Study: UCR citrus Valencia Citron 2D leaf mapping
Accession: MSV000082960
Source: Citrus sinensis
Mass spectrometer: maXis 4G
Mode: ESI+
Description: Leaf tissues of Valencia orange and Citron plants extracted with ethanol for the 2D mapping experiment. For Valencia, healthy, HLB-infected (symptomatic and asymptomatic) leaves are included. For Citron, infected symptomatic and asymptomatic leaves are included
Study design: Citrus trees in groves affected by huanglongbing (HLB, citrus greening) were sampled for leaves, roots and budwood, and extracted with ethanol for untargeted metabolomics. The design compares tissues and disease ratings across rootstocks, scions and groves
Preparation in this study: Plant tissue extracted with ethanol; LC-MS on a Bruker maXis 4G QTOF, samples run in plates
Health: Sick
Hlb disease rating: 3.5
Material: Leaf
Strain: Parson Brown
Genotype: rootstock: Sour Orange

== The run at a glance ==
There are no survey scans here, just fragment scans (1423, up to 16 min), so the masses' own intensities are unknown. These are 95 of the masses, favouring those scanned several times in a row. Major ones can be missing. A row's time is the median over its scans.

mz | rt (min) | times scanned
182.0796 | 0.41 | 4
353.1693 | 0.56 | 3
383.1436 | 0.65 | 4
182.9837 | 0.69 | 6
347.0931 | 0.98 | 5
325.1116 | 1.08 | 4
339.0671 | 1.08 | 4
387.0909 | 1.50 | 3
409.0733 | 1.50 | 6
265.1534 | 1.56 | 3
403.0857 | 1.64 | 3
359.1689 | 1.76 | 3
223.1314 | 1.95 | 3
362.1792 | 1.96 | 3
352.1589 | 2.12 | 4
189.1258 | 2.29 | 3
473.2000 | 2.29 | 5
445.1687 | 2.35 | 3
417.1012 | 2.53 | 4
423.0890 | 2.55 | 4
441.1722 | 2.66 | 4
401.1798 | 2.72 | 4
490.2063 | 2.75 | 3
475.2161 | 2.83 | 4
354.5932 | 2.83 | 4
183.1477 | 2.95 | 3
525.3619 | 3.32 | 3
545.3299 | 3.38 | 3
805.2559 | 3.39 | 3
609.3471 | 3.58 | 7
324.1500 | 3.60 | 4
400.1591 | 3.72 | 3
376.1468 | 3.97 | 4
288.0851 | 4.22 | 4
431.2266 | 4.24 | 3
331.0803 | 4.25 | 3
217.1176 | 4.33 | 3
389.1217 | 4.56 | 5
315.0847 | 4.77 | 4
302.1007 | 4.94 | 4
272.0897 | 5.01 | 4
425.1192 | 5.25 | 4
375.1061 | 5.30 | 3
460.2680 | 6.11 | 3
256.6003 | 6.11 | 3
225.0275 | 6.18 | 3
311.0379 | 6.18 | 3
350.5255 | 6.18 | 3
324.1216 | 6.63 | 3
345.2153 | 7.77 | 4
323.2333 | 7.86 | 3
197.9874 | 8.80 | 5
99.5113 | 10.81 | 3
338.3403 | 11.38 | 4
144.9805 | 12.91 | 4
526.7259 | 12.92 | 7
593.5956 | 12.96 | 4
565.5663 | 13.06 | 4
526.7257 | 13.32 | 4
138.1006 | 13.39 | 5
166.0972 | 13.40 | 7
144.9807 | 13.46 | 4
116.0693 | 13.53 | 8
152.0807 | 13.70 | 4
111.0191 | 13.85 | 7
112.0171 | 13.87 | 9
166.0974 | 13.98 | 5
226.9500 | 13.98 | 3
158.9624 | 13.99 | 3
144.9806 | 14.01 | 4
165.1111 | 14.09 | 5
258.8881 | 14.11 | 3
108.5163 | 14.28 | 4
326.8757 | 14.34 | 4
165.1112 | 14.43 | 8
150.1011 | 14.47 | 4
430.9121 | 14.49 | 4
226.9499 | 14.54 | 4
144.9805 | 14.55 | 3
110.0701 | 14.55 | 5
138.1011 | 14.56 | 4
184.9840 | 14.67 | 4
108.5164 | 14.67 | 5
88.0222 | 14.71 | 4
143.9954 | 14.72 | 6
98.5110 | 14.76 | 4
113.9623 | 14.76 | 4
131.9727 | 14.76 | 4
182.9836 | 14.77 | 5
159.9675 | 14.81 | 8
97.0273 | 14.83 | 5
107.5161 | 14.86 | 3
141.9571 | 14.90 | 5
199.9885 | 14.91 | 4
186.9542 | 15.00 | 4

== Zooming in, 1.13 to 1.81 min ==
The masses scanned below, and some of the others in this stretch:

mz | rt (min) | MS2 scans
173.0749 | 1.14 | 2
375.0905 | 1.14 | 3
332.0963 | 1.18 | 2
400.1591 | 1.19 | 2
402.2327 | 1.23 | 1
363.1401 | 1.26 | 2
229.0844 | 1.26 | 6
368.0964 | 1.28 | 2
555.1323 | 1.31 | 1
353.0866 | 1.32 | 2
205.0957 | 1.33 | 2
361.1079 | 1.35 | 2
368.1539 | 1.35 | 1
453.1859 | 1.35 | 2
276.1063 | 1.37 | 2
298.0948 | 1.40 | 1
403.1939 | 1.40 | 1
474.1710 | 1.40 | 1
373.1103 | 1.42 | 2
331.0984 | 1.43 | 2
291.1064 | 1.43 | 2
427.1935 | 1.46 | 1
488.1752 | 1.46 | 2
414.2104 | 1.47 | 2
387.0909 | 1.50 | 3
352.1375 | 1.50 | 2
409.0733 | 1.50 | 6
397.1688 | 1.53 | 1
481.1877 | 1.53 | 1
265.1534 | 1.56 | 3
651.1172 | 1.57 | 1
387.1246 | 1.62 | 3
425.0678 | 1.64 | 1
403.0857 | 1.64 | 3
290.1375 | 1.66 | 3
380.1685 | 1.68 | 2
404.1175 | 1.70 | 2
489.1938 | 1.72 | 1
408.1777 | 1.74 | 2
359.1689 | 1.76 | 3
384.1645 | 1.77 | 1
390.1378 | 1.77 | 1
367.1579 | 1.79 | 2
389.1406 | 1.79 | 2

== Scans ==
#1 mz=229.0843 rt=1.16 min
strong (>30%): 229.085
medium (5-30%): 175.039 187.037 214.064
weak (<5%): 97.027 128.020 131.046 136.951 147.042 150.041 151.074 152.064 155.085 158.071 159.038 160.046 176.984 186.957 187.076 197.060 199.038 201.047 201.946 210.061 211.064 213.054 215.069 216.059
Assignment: Likely formula C14H12O3 ([M+H]+, ion C14H13O3+). This scan alone may not settle the call. (p = 0.89).
Peak formulas, by exact mass: 97.027: C5H5O2+; 155.085: C12H11+; 175.039: C10H7O3+; 187.076: C12H11O2+; 197.060: C13H9O2+; 199.038: C12H7O3+; 213.054: C13H9O3+; 229.085: C14H13O3+ precursor
Candidates for C14H12O3 [M+H]+, with the chance of each: Seselin, CC1(C)C=Cc2c(ccc3ccc(=O)oc23)O1 (17%); Xanthyletin, CC1(C)C=Cc2cc3ccc(=O)oc3cc2O1 (10%); other (73%)

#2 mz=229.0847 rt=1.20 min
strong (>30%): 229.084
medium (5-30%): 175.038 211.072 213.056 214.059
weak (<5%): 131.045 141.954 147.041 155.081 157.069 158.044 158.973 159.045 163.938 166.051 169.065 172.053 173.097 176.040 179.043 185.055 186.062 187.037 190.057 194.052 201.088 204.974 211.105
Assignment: Likely formula C14H12O3 ([M+H]+, ion C14H13O3+). (p = 0.80). Likely class: Coumarins and derivatives. This scan alone may not settle the call.
Peak formulas, by exact mass: 159.045: C10H7O2+; 169.065: C12H9O+; 173.097: C12H13O+; 175.038: C10H7O3+; 187.037: C11H7O3+; 213.056: C13H9O3+; 229.084: C14H13O3+ precursor
Candidates for C14H12O3 [M+H]+, with the chance of each: Seselin, CC1(C)C=Cc2c(ccc3ccc(=O)oc23)O1 (8%); angenomalin, C=C(C)C1Cc2c(ccc3ccc(=O)oc23)O1 (7%); other (85%)

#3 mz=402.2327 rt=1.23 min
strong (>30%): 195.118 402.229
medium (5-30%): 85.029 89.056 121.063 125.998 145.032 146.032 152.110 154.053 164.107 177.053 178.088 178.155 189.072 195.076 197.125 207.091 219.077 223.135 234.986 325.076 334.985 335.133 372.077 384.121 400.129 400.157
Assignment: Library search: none. No confident formula. Low-mass fragments fit 85.029 C4H5O2+.

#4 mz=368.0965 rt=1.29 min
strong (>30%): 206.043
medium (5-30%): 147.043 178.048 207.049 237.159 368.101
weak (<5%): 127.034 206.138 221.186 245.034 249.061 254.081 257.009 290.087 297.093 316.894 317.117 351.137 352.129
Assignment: Likely formula C16H17NO9 ([M+H]+, ion C16H18NO9+). This scan alone may not settle the call. (p = 0.93).
Peak formulas, by exact mass: 147.043: C9H7O2+; 206.043: C10H8NO4+; 249.061: C9H13O8+; 368.101: C16H18NO9+ precursor
Candidates for C16H17NO9 [M+H]+, with the chance of each: Xanthurenate-8-O-glucoside, O=C(O)c1cc(O)c2cccc(OC3OC(CO)C(O)C(O)C3O)c2n1 (17%); O=C(O)c1cc(OC2OC(CO)C(O)C(O)C2O)c2cccc(O)c2n1 (3%); other (80%)

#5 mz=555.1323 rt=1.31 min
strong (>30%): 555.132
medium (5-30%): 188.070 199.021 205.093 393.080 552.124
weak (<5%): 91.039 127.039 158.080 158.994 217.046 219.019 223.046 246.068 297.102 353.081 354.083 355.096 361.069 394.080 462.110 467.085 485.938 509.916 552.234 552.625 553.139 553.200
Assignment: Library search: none. No confident formula. Precursor loses C6H10O5 to 393.080. Low-mass fragments fit 91.039 C3H7O3+.

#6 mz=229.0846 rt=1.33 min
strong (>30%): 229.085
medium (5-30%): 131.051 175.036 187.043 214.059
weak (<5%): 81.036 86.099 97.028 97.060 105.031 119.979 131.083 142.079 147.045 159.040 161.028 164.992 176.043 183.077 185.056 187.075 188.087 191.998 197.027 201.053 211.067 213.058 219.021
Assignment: Best ion formula, uncertain: C14H13O3+.

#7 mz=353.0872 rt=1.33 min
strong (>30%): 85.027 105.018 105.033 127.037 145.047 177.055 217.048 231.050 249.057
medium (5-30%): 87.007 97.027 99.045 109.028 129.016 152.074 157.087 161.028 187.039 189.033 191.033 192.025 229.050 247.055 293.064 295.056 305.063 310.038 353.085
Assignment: Best ion formula, uncertain: C16H17O9+. (p = 0.74).
Peak formulas, by exact mass: 85.027: C4H5O2+; 87.007: C3H3O3+; 97.027: C5H5O2+; 99.045: C5H7O2+; 105.018: C3H5O4+; 105.033: C7H5O+; 109.028: C6H5O2+; 157.087: C8H13O3+; 177.055: C10H9O3+; 187.039: C11H7O3+; 191.033: C10H7O4+; 217.048: C12H9O4+; 229.050: C13H9O4+; 231.050: C9H11O7+; 293.064: C14H13O7+; 305.063: C15H13O7+; 353.085: C16H17O9+ precursor

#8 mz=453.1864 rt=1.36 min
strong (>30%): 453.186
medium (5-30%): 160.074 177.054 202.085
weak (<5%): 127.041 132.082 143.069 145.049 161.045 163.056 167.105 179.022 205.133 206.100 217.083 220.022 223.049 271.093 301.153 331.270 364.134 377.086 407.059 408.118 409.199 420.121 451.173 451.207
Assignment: Likely formula C21H28N2O9 ([M+H]+, ion C21H29N2O9+). This scan alone may not settle the call. (p = 0.90).
Peak formulas, by exact mass: 132.082: C9H10N+; 143.069: C7H11O3+; 145.049: C6H9O4+; 161.045: C6H9O5+; 177.054: C10H9O3+; 202.085: C12H12NO2+; 205.133: C12H17N2O+; 206.100: C8H16NO5+; 217.083: C8H13N2O5+; 220.022: C10H6NO5+; 223.049: C13H7N2O2+; 271.093: C11H15N2O6+; 301.153: C17H21N2O3+; 409.199: C20H29N2O7+; 453.186: C21H29N2O9+ precursor
Candidates for C21H28N2O9 [M+H]+, with the chance of each: CN(C)CCc1c[nH]c2ccc(OC3OC(COC(=O)CC(=O)O)C(O)C(O)C3O)cc12 (in silico) (10%); CN(C)CCc1c[nH]c2cccc(OC3OC(COC(=O)CC(=O)O)C(O)C(O)C3O)c12 (in silico) (5%); other (85%)

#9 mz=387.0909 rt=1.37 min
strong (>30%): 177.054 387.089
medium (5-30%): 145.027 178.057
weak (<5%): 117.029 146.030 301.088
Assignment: Tentatively O-Feruloylgalactaric acid, COc1cc(C=CC(=O)OC(C(=O)O)C(O)C(O)C(O)C(=O)O)ccc1O (C16H18O11, [M+H]+). Another ion of the same compound would help confirm this. (p = 0.66).
Peak formulas, by exact mass: 145.027: C9H5O2+; 177.054: C10H9O3+; 387.089: C16H19O11+ precursor

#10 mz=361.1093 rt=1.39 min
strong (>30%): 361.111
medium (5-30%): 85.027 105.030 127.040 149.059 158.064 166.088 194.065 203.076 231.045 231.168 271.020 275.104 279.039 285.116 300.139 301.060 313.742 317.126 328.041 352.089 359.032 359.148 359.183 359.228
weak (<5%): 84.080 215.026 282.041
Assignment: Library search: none. No confident formula. Low-mass fragments fit 84.080 C5H10N+. Often a marker: 84.080 (lysine or pipecolate immonium); isomers are possible.

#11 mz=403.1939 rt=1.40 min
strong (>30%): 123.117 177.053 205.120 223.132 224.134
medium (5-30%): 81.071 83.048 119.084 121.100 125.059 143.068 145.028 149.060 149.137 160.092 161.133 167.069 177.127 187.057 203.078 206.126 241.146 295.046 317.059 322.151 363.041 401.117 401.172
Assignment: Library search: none. No confident formula. Precursor loses C6H12O6 to 223.132. Low-mass fragments fit 161.133 C12H17+, 123.117 C9H15+, 81.071 C6H9+.

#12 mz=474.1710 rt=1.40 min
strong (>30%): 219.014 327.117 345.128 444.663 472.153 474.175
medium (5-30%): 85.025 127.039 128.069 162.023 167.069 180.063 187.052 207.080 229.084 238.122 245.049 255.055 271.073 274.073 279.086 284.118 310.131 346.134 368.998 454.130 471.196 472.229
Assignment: Tentatively Folinic acid, Nc1nc(=O)c2c([nH]1)NCC(CNc1ccc(C(=O)NC(CCC(=O)O)C(=O)O)cc1)N2C=O (C20H23N7O7, [M+H]+). This scan alone may not settle the call. (p = 0.53).
Peak formulas, by exact mass: 127.039: C6H7O3+; 207.080: C15H11O+; 238.122: C16H16NO+; 274.073: C14H12NO5+; 310.131: C16H16N5O2+; 346.134: C12H20N5O7+; 474.175: C20H24N7O7+ precursor
Candidates for C20H23N7O7 [M+H]+, with the chance of each: Folinic acid, Nc1nc(=O)c2c([nH]1)NCC(CNc1ccc(C(=O)NC(CCC(=O)O)C(=O)O)cc1)N2C=O (53%); CN1C(=O)c2nc(N)nc(=O)n2CC1CNc1ccc(C(=O)NC(CCC(=O)O)C(=O)O)cc1 (3%); other (44%)

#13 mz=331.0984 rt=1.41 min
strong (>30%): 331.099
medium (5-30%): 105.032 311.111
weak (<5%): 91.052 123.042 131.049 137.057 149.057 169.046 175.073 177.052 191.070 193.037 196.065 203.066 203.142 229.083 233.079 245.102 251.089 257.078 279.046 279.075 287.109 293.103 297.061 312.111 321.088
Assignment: Best ion formula, uncertain: C12H20NaO9+. Another ion of the same compound would help confirm this. (p = 0.70).
Peak formulas, by exact mass: 123.042: C5H8NaO2+; 131.049: C9H7O+; 137.057: C6H10NaO2+; 149.057: C7H10NaO2+; 169.046: C6H10NaO4+; 175.073: C9H12NaO2+; 177.052: C8H10NaO3+; 191.070: C11H11O3+; 251.089: C11H16NaO5+; 287.109: C11H20NaO7+; 331.099: C12H20NaO9+ precursor

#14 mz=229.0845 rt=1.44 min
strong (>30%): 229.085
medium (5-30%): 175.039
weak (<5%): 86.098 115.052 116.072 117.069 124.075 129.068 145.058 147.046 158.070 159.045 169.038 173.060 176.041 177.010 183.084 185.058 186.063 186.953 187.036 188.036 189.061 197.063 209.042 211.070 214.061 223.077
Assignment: Best ion formula, uncertain: C14H13O3+. (p = 0.82).
Peak formulas, by exact mass: 117.069: C9H9+; 159.045: C10H7O2+; 173.060: C11H9O2+; 175.039: C10H7O3+; 229.085: C14H13O3+ precursor
Candidates, with the chance of each: angenomalin, C=C(C)C1Cc2c(ccc3ccc(=O)oc23)O1 as [M+H]+ (14%); Marmesin, CC(C)(O)C1Cc2cc3ccc(=O)oc3cc2O1 as [M+H-H2O]+ (4%); 2-prop-1-en-2-yl-2,3-dihydrofuro[2,3-g]chromen-6-one, C=C(C)C1Cc2cc3oc(=O)ccc3cc2O1 as [M+H]+ (4%); other (78%)

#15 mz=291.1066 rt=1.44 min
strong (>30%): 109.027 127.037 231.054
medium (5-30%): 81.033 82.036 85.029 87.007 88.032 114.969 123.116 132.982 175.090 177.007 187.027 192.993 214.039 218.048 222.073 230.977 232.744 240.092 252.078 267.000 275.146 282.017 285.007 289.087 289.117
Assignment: Ion formula C12H19O8+; adduct and structure open. This scan alone may not settle the call. Much of the strong signal is not assigned to this ion.

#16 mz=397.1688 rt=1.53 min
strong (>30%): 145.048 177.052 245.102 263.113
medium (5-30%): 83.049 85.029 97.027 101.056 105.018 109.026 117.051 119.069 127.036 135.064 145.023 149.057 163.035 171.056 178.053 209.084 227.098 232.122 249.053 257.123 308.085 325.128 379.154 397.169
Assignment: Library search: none. No confident formula. Low-mass fragments fit 119.069 C5H11O3+, 105.018 C3H5O4+, 85.029 C4H5O2+.

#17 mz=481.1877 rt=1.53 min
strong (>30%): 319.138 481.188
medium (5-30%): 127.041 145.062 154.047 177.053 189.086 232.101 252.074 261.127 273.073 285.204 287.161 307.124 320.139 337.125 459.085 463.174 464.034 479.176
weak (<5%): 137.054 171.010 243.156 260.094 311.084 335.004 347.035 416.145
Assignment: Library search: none. No confident formula. Precursor loses H2O to 463.174, C6H10O5 to 319.138.

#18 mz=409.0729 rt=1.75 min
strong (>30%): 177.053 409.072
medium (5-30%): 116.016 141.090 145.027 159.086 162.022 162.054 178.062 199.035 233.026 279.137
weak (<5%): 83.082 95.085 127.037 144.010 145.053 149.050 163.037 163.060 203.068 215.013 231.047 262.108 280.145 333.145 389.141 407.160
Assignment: This mass peaks at the same time as that of scan 9, and the two masses fit one molecule, C16H18O11, as [M+H]+ there and [M+Na]+ here. Likely O-Feruloylgalactaric acid, COc1cc(C=CC(=O)OC(C(=O)O)C(O)C(O)C(O)C(=O)O)ccc1O or a close isomer (C16H18O11, [M+Na]+). This scan alone may not settle the call. (p = 0.85).
Peak formulas, by exact mass: 95.085: C7H11+; 127.037: C4H8NaO3+; 141.090: C8H13O2+; 145.027: C7H6NaO2+; 163.037: C7H8NaO3+; 199.035: C10H8NaO3+; 231.047: C7H12NaO7+; 233.026: C6H10NaO8+; 409.072: C16H18NaO11+ precursor
Candidates for C16H18O11 [M+Na]+, with the chance of each: O-Feruloylgalactaric acid, COc1cc(C=CC(=O)OC(C(=O)O)C(O)C(O)C(O)C(=O)O)ccc1O (47%); other (53%)

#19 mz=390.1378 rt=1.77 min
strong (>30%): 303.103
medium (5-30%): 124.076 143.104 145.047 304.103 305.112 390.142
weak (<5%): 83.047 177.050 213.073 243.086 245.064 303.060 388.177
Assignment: Best ion formula, uncertain: C16H24NO10+. Another ion of the same compound would help confirm this.

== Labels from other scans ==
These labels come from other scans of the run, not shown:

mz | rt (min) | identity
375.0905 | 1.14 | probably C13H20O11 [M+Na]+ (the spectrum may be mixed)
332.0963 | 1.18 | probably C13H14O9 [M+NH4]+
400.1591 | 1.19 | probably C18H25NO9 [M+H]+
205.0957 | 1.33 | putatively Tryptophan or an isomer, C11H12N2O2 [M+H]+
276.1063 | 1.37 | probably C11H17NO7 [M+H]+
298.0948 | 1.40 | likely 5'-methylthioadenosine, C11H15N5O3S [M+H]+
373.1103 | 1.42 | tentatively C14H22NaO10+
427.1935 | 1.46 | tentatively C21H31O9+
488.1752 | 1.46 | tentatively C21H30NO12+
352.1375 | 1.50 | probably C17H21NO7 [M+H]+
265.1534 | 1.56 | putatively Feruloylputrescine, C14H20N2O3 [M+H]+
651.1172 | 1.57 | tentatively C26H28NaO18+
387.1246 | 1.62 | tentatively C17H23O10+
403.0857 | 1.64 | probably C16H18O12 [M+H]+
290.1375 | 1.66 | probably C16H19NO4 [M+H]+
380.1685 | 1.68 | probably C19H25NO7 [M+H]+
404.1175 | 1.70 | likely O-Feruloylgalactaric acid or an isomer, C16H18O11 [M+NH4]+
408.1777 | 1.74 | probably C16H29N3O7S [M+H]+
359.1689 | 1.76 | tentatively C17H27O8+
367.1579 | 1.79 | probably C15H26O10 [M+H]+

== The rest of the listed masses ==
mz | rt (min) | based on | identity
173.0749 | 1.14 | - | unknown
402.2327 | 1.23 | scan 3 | unknown
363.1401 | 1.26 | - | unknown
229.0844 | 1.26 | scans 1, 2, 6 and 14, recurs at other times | probably C14H12O3 [M+H]+ (perhaps background, or a peak's tail)
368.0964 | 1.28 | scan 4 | probably C16H17NO9 [M+H]+
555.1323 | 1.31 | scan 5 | unknown
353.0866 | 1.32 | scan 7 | tentatively C16H17O9+
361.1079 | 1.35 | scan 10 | unknown
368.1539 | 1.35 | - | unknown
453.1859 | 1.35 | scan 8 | probably C21H28N2O9 [M+H]+
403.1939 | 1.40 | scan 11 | unknown
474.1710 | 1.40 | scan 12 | tentatively Folinic acid, C20H23N7O7 [M+H]+
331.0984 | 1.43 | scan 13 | tentatively C12H20NaO9+
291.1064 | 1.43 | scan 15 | probably C12H19O8+ (the spectrum may be mixed)
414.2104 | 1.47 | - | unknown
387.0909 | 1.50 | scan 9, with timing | probably [M+H]+ of the molecule that gives 409.0733 (likely O-Feruloylgalactaric acid or an isomer)
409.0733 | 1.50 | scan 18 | likely O-Feruloylgalactaric acid or an isomer, C16H18O11 [M+Na]+
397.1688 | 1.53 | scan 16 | unknown
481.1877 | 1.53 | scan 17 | unknown
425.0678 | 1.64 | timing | probably [M+Na]+ of the molecule that gives 403.0857 (C16H18O12)
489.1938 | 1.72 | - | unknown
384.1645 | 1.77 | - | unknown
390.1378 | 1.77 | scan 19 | tentatively C16H24NO10+
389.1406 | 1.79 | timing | probably [M+Na]+ of the molecule that gives 367.1579 (C15H26O10)

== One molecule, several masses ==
- At 1.50 min, 2 masses probably come from one molecule, likely O-Feruloylgalactaric acid or an isomer (C16H18O11): 409.0733 [M+Na]+ and 387.0909 [M+H]+.
- At 1.64 min, 2 masses probably come from one molecule, C16H18O12: 403.0857 [M+H]+ and 425.0678 [M+Na]+.
- At 1.79 min, 2 masses probably come from one molecule, C15H26O10: 367.1579 [M+H]+ and 389.1406 [M+Na]+.